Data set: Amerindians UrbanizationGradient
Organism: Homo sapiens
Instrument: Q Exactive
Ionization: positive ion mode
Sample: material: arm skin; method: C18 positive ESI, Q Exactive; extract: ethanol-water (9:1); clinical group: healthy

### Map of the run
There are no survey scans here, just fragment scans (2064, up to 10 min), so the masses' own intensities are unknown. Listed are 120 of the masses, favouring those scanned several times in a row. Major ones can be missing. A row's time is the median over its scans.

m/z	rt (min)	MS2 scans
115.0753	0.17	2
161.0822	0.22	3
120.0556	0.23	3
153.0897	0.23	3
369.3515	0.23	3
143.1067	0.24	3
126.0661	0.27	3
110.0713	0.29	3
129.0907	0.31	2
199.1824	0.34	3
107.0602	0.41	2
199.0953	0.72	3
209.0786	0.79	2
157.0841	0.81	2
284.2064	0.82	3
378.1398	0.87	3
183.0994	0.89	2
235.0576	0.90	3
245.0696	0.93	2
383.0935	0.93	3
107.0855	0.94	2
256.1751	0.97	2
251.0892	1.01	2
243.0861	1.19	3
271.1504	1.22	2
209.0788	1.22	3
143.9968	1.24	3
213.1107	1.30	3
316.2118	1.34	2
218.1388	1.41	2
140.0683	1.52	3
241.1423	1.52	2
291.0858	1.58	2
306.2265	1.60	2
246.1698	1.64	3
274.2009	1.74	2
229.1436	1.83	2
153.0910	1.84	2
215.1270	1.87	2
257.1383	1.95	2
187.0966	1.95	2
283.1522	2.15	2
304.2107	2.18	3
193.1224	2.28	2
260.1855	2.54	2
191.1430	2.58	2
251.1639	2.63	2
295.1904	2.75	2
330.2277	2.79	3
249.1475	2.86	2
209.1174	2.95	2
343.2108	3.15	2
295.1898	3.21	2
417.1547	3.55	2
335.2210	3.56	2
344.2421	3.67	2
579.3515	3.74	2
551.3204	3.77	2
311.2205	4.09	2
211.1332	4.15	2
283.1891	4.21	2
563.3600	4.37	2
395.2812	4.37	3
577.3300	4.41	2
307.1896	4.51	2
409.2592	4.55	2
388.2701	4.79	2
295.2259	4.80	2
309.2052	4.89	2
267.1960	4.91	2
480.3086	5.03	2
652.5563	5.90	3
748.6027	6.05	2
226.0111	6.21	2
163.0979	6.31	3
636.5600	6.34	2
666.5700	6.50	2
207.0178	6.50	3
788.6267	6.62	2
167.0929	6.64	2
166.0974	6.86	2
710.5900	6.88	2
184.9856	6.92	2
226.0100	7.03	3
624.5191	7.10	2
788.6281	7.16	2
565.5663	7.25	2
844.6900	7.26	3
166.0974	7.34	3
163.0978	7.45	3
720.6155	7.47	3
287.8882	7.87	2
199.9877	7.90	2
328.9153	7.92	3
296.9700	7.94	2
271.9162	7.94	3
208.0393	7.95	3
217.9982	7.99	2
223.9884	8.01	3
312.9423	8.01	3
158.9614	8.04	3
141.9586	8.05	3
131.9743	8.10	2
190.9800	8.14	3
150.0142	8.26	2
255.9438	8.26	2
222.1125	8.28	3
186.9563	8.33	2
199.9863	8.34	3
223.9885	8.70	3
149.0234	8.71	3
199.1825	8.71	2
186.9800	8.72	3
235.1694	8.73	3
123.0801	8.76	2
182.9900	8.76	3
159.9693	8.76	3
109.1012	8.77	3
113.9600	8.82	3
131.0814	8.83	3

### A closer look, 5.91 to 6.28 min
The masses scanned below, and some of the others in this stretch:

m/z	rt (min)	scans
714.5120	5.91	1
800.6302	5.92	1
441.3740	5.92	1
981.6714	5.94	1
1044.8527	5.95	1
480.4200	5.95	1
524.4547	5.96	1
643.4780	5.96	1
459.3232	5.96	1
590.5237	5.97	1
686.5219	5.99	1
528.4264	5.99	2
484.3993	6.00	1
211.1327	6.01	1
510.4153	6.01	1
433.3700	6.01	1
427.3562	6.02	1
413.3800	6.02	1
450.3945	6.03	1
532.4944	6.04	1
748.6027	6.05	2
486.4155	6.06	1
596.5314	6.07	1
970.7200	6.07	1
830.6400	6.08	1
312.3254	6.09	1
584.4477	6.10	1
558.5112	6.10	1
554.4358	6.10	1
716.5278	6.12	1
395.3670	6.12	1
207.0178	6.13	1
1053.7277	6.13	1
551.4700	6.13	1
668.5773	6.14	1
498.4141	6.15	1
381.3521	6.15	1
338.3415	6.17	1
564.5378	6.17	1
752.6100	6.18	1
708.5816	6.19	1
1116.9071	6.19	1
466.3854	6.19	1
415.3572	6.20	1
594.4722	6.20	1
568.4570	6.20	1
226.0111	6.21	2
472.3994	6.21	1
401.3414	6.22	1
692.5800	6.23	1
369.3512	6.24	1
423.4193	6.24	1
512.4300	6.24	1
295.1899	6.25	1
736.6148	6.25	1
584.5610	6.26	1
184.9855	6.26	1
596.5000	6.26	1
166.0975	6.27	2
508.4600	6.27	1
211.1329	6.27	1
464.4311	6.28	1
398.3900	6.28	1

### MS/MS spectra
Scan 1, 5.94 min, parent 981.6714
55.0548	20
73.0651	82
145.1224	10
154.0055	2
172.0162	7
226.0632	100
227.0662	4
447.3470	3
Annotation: Fragments with one fitting formula: 73.0651 C4H9O+, 55.0548 C4H7+.

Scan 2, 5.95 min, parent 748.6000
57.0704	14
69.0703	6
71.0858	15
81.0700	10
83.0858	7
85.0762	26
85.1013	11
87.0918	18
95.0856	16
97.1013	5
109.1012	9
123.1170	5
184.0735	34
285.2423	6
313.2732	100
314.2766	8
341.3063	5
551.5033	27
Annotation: Fragments with one fitting formula: 123.1170 C9H15+, 109.1012 C8H13+, 97.1013 C7H13+, 95.0856 C7H11+, 87.0918 C4H11N2+, 85.1013 C6H13+, 85.0762 C4H9N2+, 83.0858 C6H11+, 81.0700 C6H9+, 71.0858 C5H11+, 69.0703 C5H9+, 57.0704 C4H9+.

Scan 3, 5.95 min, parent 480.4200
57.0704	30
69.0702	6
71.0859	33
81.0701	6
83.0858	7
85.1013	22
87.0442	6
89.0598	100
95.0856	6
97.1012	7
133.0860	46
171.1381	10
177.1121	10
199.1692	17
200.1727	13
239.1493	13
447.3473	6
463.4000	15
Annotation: Fragments with one fitting formula: 97.1012 C7H13+, 95.0856 C7H11+, 89.0598 C4H9O2+, 87.0442 C4H7O2+, 85.1013 C6H13+, 83.0858 C6H11+, 81.0701 C6H9+, 71.0859 C5H11+, 69.0702 C5H9+, 57.0704 C4H9+.

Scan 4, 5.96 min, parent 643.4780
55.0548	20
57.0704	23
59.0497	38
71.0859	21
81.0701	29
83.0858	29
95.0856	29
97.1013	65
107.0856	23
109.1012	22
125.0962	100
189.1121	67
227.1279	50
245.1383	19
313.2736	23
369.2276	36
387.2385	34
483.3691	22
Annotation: Likely formula C36H66O9 ([M+H]+, ion C36H67O9+). Estimated probability 0.97.
Assigned peaks: 55.0548 C4H7+ | 57.0704 C4H9+ | 59.0497 C3H7O+ | 71.0859 C5H11+ | 81.0701 C6H9+ | 83.0858 C6H11+ | 95.0856 C7H11+ | 97.1013 C7H13+ | 107.0856 C8H11+ | 109.1012 C8H13+ | 189.1121 C9H17O4+ | 227.1279 C12H19O4+ | 245.1383 C12H21O5+ | 313.2736 C19H37O3+ | 369.2276 C20H33O6+ | 387.2385 C20H35O7+ | 483.3691 C28H51O6+

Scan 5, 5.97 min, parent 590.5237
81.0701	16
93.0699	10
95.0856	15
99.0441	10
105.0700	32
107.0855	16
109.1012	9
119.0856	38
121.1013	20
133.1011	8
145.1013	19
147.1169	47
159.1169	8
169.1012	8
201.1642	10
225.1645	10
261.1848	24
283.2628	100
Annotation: Fragments with one fitting formula: 169.1012 C13H13+, 159.1169 C12H15+, 147.1169 C11H15+, 145.1013 C11H13+, 119.0856 C9H11+, 109.1012 C8H13+, 107.0855 C8H11+, 105.0700 C8H9+, 95.0856 C7H11+, 93.0699 C7H9+, 81.0701 C6H9+.

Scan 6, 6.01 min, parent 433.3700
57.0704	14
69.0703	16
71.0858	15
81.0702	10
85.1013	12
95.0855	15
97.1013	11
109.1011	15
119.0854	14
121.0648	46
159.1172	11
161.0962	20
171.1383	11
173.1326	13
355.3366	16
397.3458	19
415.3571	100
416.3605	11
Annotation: Tentative composition C28H49O3+. This ion alone may not settle the call. Estimated probability 0.70.
Assigned peaks: 57.0704 C4H9+ | 69.0703 C5H9+ | 71.0858 C5H11+ | 81.0702 C6H9+ | 85.1013 C6H13+ | 95.0855 C7H11+ | 97.1013 C7H13+ | 109.1011 C8H13+ | 119.0854 C9H11+ | 121.0648 C8H9O+ | 159.1172 C12H15+ | 161.0962 C11H13O+ | 171.1383 C10H19O2+ | 173.1326 C13H17+ | 355.3366 C26H43+ loss of C2H6O3 | 397.3458 C28H45O+ loss of 2 H2O | 415.3571 C28H47O2+ loss of H2O

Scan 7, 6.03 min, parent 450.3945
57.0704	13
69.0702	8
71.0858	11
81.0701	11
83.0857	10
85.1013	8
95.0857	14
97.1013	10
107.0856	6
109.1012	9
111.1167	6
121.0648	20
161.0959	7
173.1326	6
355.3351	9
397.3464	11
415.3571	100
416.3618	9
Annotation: Composition C28H52NO3+; not identified further. Estimated probability 1.00.
Assigned peaks: 57.0704 C4H9+ | 69.0702 C5H9+ | 71.0858 C5H11+ | 81.0701 C6H9+ | 83.0857 C6H11+ | 85.1013 C6H13+ | 95.0857 C7H11+ | 97.1013 C7H13+ | 107.0856 C8H11+ | 109.1012 C8H13+ | 111.1167 C8H15+ | 121.0648 C8H9O+ | 161.0959 C11H13O+ | 173.1326 C13H17+ | 355.3351 C26H43+ | 397.3464 C28H45O+ loss of 2 H2O + NH3 | 415.3571 C28H47O2+ loss of H2O + NH3

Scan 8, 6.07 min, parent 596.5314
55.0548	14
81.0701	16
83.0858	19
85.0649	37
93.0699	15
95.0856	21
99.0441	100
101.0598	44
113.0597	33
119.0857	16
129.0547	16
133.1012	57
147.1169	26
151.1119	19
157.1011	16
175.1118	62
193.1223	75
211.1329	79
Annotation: Fragments with one fitting formula: 157.1011 C12H13+, 147.1169 C11H15+, 119.0857 C9H11+, 95.0856 C7H11+, 93.0699 C7H9+, 85.0649 C5H9O+, 83.0858 C6H11+, 81.0701 C6H9+, 55.0548 C4H7+.

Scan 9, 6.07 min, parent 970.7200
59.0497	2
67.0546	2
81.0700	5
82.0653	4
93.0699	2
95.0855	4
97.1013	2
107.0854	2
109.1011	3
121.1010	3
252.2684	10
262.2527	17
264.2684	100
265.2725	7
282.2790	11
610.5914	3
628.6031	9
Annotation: Likely formula C54H99NO13 ([M+H]+, ion C54H100NO13+). Estimated probability 0.96. Class: Sphingolipids.
Assigned peaks: 81.0700 C6H9+ | 95.0855 C7H11+ | 252.2684 C17H34N+ | 262.2527 C18H32N+ | 264.2684 C18H34N+ | 282.2790 C18H36NO+ | 628.6031 C42H78NO2+

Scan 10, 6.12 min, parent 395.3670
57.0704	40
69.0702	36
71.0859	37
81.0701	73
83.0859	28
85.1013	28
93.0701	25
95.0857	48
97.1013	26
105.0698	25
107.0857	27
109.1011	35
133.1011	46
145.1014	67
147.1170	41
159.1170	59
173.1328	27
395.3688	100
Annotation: Likely formula C29H50O2 ([M+H-2H2O]+, ion C29H47+). Estimated probability 0.86. Class: Steroids and steroid derivatives.
Assigned peaks: 57.0704 C4H9+ | 69.0702 C5H9+ | 71.0859 C5H11+ | 81.0701 C6H9+ | 83.0859 C6H11+ | 85.1013 C6H13+ | 93.0701 C7H9+ | 95.0857 C7H11+ | 97.1013 C7H13+ | 105.0698 C8H9+ | 107.0857 C8H11+ | 109.1011 C8H13+ | 145.1014 C11H13+ | 147.1170 C11H15+ | 159.1170 C12H15+ | 173.1328 C13H17+ | 395.3688 precursor

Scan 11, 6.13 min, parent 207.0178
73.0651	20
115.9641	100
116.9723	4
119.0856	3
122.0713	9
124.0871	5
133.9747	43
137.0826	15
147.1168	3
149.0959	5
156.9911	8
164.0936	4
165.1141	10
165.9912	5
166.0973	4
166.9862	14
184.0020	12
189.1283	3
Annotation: Unassigned.

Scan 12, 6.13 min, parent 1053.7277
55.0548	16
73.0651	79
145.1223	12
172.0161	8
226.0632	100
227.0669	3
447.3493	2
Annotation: Fragments with one fitting formula: 73.0651 C4H9O+, 55.0548 C4H7+.

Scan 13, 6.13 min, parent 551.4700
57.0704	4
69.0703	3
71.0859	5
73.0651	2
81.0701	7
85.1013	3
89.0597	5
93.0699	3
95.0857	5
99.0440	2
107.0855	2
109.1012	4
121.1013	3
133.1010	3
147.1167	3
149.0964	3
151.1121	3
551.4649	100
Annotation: Fragments with one fitting formula: 151.1121 C10H15O+, 149.0964 C10H13O+, 147.1167 C11H15+, 109.1012 C8H13+, 107.0855 C8H11+, 95.0857 C7H11+, 93.0699 C7H9+, 89.0597 C4H9O2+, 85.1013 C6H13+, 81.0701 C6H9+, 73.0651 C4H9O+, 71.0859 C5H11+, 69.0703 C5H9+, 57.0704 C4H9+.

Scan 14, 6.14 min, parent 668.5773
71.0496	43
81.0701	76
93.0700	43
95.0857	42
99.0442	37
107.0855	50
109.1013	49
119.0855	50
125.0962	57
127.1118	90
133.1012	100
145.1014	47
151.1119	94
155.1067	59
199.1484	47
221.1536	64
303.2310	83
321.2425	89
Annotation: Fragments with one fitting formula: 151.1119 C10H15O+, 145.1014 C11H13+, 119.0855 C9H11+, 109.1013 C8H13+, 107.0855 C8H11+, 99.0442 C5H7O2+, 95.0857 C7H11+, 93.0700 C7H9+, 81.0701 C6H9+, 71.0496 C4H7O+.

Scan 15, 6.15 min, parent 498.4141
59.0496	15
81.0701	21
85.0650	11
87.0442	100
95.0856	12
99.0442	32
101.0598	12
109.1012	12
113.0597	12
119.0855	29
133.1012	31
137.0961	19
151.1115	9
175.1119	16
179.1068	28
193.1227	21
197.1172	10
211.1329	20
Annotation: Tentative composition C29H56NO5+. This ion alone may not settle the call. Estimated probability 0.67.
Assigned peaks: 59.0496 C3H7O+ | 81.0701 C6H9+ | 85.0650 C5H9O+ | 87.0442 C4H7O2+ | 95.0856 C7H11+ | 99.0442 C5H7O2+ | 101.0598 C5H9O2+ | 109.1012 C8H13+ | 113.0597 C6H9O2+ | 119.0855 C9H11+ | 137.0961 C9H13O+ | 151.1115 C10H15O+ | 175.1119 C12H15O+ | 179.1068 C11H15O2+ | 193.1227 C12H17O2+ | 197.1172 C11H17O3+ | 211.1329 C12H19O3+

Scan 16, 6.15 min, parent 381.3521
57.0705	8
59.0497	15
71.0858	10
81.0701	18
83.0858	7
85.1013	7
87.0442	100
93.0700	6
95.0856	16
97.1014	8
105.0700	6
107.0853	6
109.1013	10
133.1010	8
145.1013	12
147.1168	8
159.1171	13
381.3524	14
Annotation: Composition C28H45+; not identified further. This scan alone may not settle the call. Some main peaks are unassigned, so the spectrum may be mixed.

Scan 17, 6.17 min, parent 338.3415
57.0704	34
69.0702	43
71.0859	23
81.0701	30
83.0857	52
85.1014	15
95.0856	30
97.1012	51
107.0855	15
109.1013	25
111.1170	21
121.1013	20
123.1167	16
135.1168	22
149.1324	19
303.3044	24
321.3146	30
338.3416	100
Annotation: Likely formula C22H43NO ([M+H]+, ion C22H44NO+). Estimated probability 0.95. Class: Fatty Acyls.
Assigned peaks: 57.0704 C4H9+ | 69.0702 C5H9+ | 71.0859 C5H11+ | 81.0701 C6H9+ | 83.0857 C6H11+ | 85.1014 C6H13+ | 95.0856 C7H11+ | 97.1012 C7H13+ | 107.0855 C8H11+ | 109.1013 C8H13+ | 111.1170 C8H15+ | 123.1167 C9H15+ | 135.1168 C10H15+ | 149.1324 C11H17+ | 303.3044 C22H39+ loss of H2O + NH3 | 321.3146 C22H41O+ loss of NH3 | 338.3416 precursor

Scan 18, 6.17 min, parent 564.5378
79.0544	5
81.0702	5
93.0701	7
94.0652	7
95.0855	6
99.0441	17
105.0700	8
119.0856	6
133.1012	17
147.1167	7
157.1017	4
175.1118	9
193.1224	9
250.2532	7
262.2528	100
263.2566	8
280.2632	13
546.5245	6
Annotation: A weak lead: Cer 36:2;O2, C36H69NO3, [M+H]+. Estimated probability 0.62.
Assigned peaks: 79.0544 C6H7+ | 81.0702 C6H9+ | 93.0701 C7H9+ | 94.0652 C6H8N+ | 95.0855 C7H11+ | 99.0441 C5H7O2+ | 105.0700 C8H9+ | 119.0856 C9H11+ | 147.1167 C11H15+ | 175.1118 C12H15O+ | 193.1224 C12H17O2+ | 250.2532 C17H32N+ | 262.2528 C18H32N+ | 280.2632 C18H34NO+ | 546.5245 C36H68NO2+ loss of H2O

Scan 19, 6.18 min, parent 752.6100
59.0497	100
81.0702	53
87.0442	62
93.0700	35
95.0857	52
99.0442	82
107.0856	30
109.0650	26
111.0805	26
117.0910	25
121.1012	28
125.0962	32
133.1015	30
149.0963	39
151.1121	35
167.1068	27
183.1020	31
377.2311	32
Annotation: Fragments with one fitting formula: 151.1121 C10H15O+, 149.0963 C10H13O+, 109.0650 C7H9O+, 107.0856 C8H11+, 99.0442 C5H7O2+, 95.0857 C7H11+, 93.0700 C7H9+, 87.0442 C4H7O2+, 81.0702 C6H9+, 59.0497 C3H7O+.

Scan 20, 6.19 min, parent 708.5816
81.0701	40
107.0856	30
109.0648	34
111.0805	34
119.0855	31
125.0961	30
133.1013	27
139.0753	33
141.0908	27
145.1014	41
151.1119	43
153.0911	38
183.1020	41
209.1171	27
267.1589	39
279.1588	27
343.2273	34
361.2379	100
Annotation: Fragments with one fitting formula: 145.1014 C11H13+, 119.0855 C9H11+, 107.0856 C8H11+, 81.0701 C6H9+.

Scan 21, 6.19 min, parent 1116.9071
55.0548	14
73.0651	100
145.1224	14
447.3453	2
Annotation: Fragments with one fitting formula: 73.0651 C4H9O+, 55.0548 C4H7+.

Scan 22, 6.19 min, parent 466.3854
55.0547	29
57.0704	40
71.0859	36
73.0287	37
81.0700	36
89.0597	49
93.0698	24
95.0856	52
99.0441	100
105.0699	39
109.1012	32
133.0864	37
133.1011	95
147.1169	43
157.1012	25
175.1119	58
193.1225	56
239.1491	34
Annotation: Likely formula C28H48O4 ([M+NH4]+, ion C28H52NO4+). Estimated probability 0.93.
Assigned peaks: 55.0547 C4H7+ | 57.0704 C4H9+ | 71.0859 C5H11+ | 73.0287 C3H5O2+ | 81.0700 C6H9+ | 93.0698 C7H9+ | 95.0856 C7H11+ | 99.0441 C5H7O2+ | 105.0699 C8H9+ | 109.1012 C8H13+ | 147.1169 C11H15+ | 157.1012 C12H13+ | 175.1119 C12H15O+ | 193.1225 C12H17O2+

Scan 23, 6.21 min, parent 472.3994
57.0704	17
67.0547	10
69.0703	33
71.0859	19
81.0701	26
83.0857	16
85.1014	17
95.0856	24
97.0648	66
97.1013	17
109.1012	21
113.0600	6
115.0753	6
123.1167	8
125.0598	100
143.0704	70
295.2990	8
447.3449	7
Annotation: Likely formula C27H50O5 ([M+NH4]+, ion C27H54NO5+). Estimated probability 0.98. Class: Fatty Acyls.
Assigned peaks: 57.0704 C4H9+ | 67.0547 C5H7+ | 69.0703 C5H9+ | 71.0859 C5H11+ | 81.0701 C6H9+ | 83.0857 C6H11+ | 85.1014 C6H13+ | 95.0856 C7H11+ | 97.0648 C6H9O+ | 97.1013 C7H13+ | 109.1012 C8H13+ | 113.0600 C6H9O2+ | 115.0753 C6H11O2+ | 123.1167 C9H15+ | 125.0598 C7H9O2+ | 143.0704 C7H11O3+ | 295.2990 C20H39O+

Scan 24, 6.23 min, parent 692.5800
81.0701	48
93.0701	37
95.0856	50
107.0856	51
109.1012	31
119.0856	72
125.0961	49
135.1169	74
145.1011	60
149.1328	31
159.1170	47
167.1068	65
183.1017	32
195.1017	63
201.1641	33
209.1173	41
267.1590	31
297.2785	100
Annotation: Candidate ion formulas, none certain: C42H78NO6+ 0.57. Top candidate: [M+NH4]+ of C42H74O6. Assuming C42H78NO6+: assigned ions: 297.2785 C19H37O2+, 267.1590 C15H23O4+, 209.1173 C12H17O3+, 201.1641 C15H21+, 195.1017 C11H15O3+, 183.1017 C10H15O3+, 167.1068 C10H15O2+, 159.1170 C12H15+, 149.1328 C11H17+, 145.1011 C11H13+, 135.1169 C10H15+, 119.0856 C9H11+, 109.1012 C8H13+, 107.0856 C8H11+, 95.0856 C7H11+, 93.0701 C7H9+, 81.0701 C6H9+.

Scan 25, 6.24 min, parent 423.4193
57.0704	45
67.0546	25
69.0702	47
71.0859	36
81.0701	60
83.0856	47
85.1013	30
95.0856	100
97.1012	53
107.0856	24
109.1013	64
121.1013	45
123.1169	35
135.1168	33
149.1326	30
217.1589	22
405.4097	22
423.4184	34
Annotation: Likely formula C28H54O2 ([M+H]+, ion C28H55O2+). Estimated probability 0.87.
Assigned peaks: 57.0704 C4H9+ | 67.0546 C5H7+ | 69.0702 C5H9+ | 71.0859 C5H11+ | 81.0701 C6H9+ | 83.0856 C6H11+ | 85.1013 C6H13+ | 95.0856 C7H11+ | 97.1012 C7H13+ | 107.0856 C8H11+ | 109.1013 C8H13+ | 123.1169 C9H15+ | 135.1168 C10H15+ | 149.1326 C11H17+ | 405.4097 C28H53O+ loss of H2O | 423.4184 precursor

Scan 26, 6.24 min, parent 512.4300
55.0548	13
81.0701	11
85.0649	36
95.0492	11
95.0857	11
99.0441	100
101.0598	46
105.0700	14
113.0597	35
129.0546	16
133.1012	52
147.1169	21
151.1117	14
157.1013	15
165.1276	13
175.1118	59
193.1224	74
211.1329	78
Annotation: Likely formula C30H54O5 ([M+NH4]+, ion C30H58NO5+). Estimated probability 0.78.
Assigned peaks: 55.0548 C4H7+ | 81.0701 C6H9+ | 85.0649 C5H9O+ | 95.0492 C6H7O+ | 95.0857 C7H11+ | 99.0441 C5H7O2+ | 101.0598 C5H9O2+ | 105.0700 C8H9+ | 113.0597 C6H9O2+ | 129.0546 C6H9O3+ | 147.1169 C11H15+ | 151.1117 C10H15O+ | 157.1013 C12H13+ | 165.1276 C11H17O+ | 175.1118 C12H15O+ | 193.1224 C12H17O2+ | 211.1329 C12H19O3+

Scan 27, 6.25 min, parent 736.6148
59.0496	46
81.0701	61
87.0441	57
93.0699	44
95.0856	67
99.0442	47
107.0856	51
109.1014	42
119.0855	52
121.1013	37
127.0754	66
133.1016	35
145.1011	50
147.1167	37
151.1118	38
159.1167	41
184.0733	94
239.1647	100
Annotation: Fragments with one fitting formula: 159.1167 C12H15+, 147.1167 C11H15+, 145.1011 C11H13+, 119.0855 C9H11+, 109.1014 C8H13+, 107.0856 C8H11+, 95.0856 C7H11+, 93.0699 C7H9+, 87.0441 C4H7O2+, 81.0701 C6H9+, 59.0496 C3H7O+.

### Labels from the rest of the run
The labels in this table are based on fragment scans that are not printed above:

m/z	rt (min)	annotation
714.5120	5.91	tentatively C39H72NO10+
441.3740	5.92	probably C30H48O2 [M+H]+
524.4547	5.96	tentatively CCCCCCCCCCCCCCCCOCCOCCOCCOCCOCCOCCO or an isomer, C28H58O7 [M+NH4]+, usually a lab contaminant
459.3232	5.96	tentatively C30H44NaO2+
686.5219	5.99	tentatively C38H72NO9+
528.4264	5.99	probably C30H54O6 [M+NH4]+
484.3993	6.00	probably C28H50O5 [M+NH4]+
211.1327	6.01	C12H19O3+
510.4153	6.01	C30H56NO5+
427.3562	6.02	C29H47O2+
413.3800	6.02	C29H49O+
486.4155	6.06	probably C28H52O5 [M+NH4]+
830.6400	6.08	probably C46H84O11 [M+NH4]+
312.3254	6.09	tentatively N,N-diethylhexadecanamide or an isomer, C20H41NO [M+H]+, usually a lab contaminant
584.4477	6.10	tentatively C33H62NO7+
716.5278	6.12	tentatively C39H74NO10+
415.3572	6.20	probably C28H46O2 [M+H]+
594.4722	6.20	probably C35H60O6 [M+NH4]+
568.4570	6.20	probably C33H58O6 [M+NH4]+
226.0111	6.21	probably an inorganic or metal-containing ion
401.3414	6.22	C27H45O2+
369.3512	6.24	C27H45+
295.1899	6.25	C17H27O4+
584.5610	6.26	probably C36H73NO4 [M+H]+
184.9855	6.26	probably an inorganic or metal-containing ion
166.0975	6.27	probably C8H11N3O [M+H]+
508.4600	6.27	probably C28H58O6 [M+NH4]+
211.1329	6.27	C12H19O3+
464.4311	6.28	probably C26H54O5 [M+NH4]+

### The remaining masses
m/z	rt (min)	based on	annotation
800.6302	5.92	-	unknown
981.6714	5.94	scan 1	unknown
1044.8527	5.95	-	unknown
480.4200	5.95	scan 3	unknown
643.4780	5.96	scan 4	probably C36H66O9 [M+H]+
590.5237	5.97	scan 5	unknown
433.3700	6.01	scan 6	tentatively C28H49O3+
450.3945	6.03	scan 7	C28H52NO3+
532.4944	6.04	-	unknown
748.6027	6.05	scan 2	unknown
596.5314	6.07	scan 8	unknown
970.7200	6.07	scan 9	probably C54H99NO13 [M+H]+
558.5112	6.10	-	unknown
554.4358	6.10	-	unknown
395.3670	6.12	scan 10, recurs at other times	probably C29H50O2 [M+H-2H2O]+ (perhaps background, or a peak's tail)
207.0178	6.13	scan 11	unknown
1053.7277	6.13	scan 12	unknown
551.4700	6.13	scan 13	unknown
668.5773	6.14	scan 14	unknown
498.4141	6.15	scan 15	tentatively C29H56NO5+
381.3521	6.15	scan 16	probably C28H45+ (the spectrum may be mixed)
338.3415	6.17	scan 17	probably C22H43NO [M+H]+
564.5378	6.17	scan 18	tentatively Cer 36:2;O2, C36H69NO3 [M+H]+
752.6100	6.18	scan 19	unknown
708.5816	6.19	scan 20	unknown
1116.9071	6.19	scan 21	unknown
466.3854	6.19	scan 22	probably C28H48O4 [M+NH4]+
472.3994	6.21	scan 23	probably C27H50O5 [M+NH4]+
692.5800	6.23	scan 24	unknown
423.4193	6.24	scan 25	probably C28H54O2 [M+H]+
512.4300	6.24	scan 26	probably C30H54O5 [M+NH4]+
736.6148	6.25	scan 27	unknown
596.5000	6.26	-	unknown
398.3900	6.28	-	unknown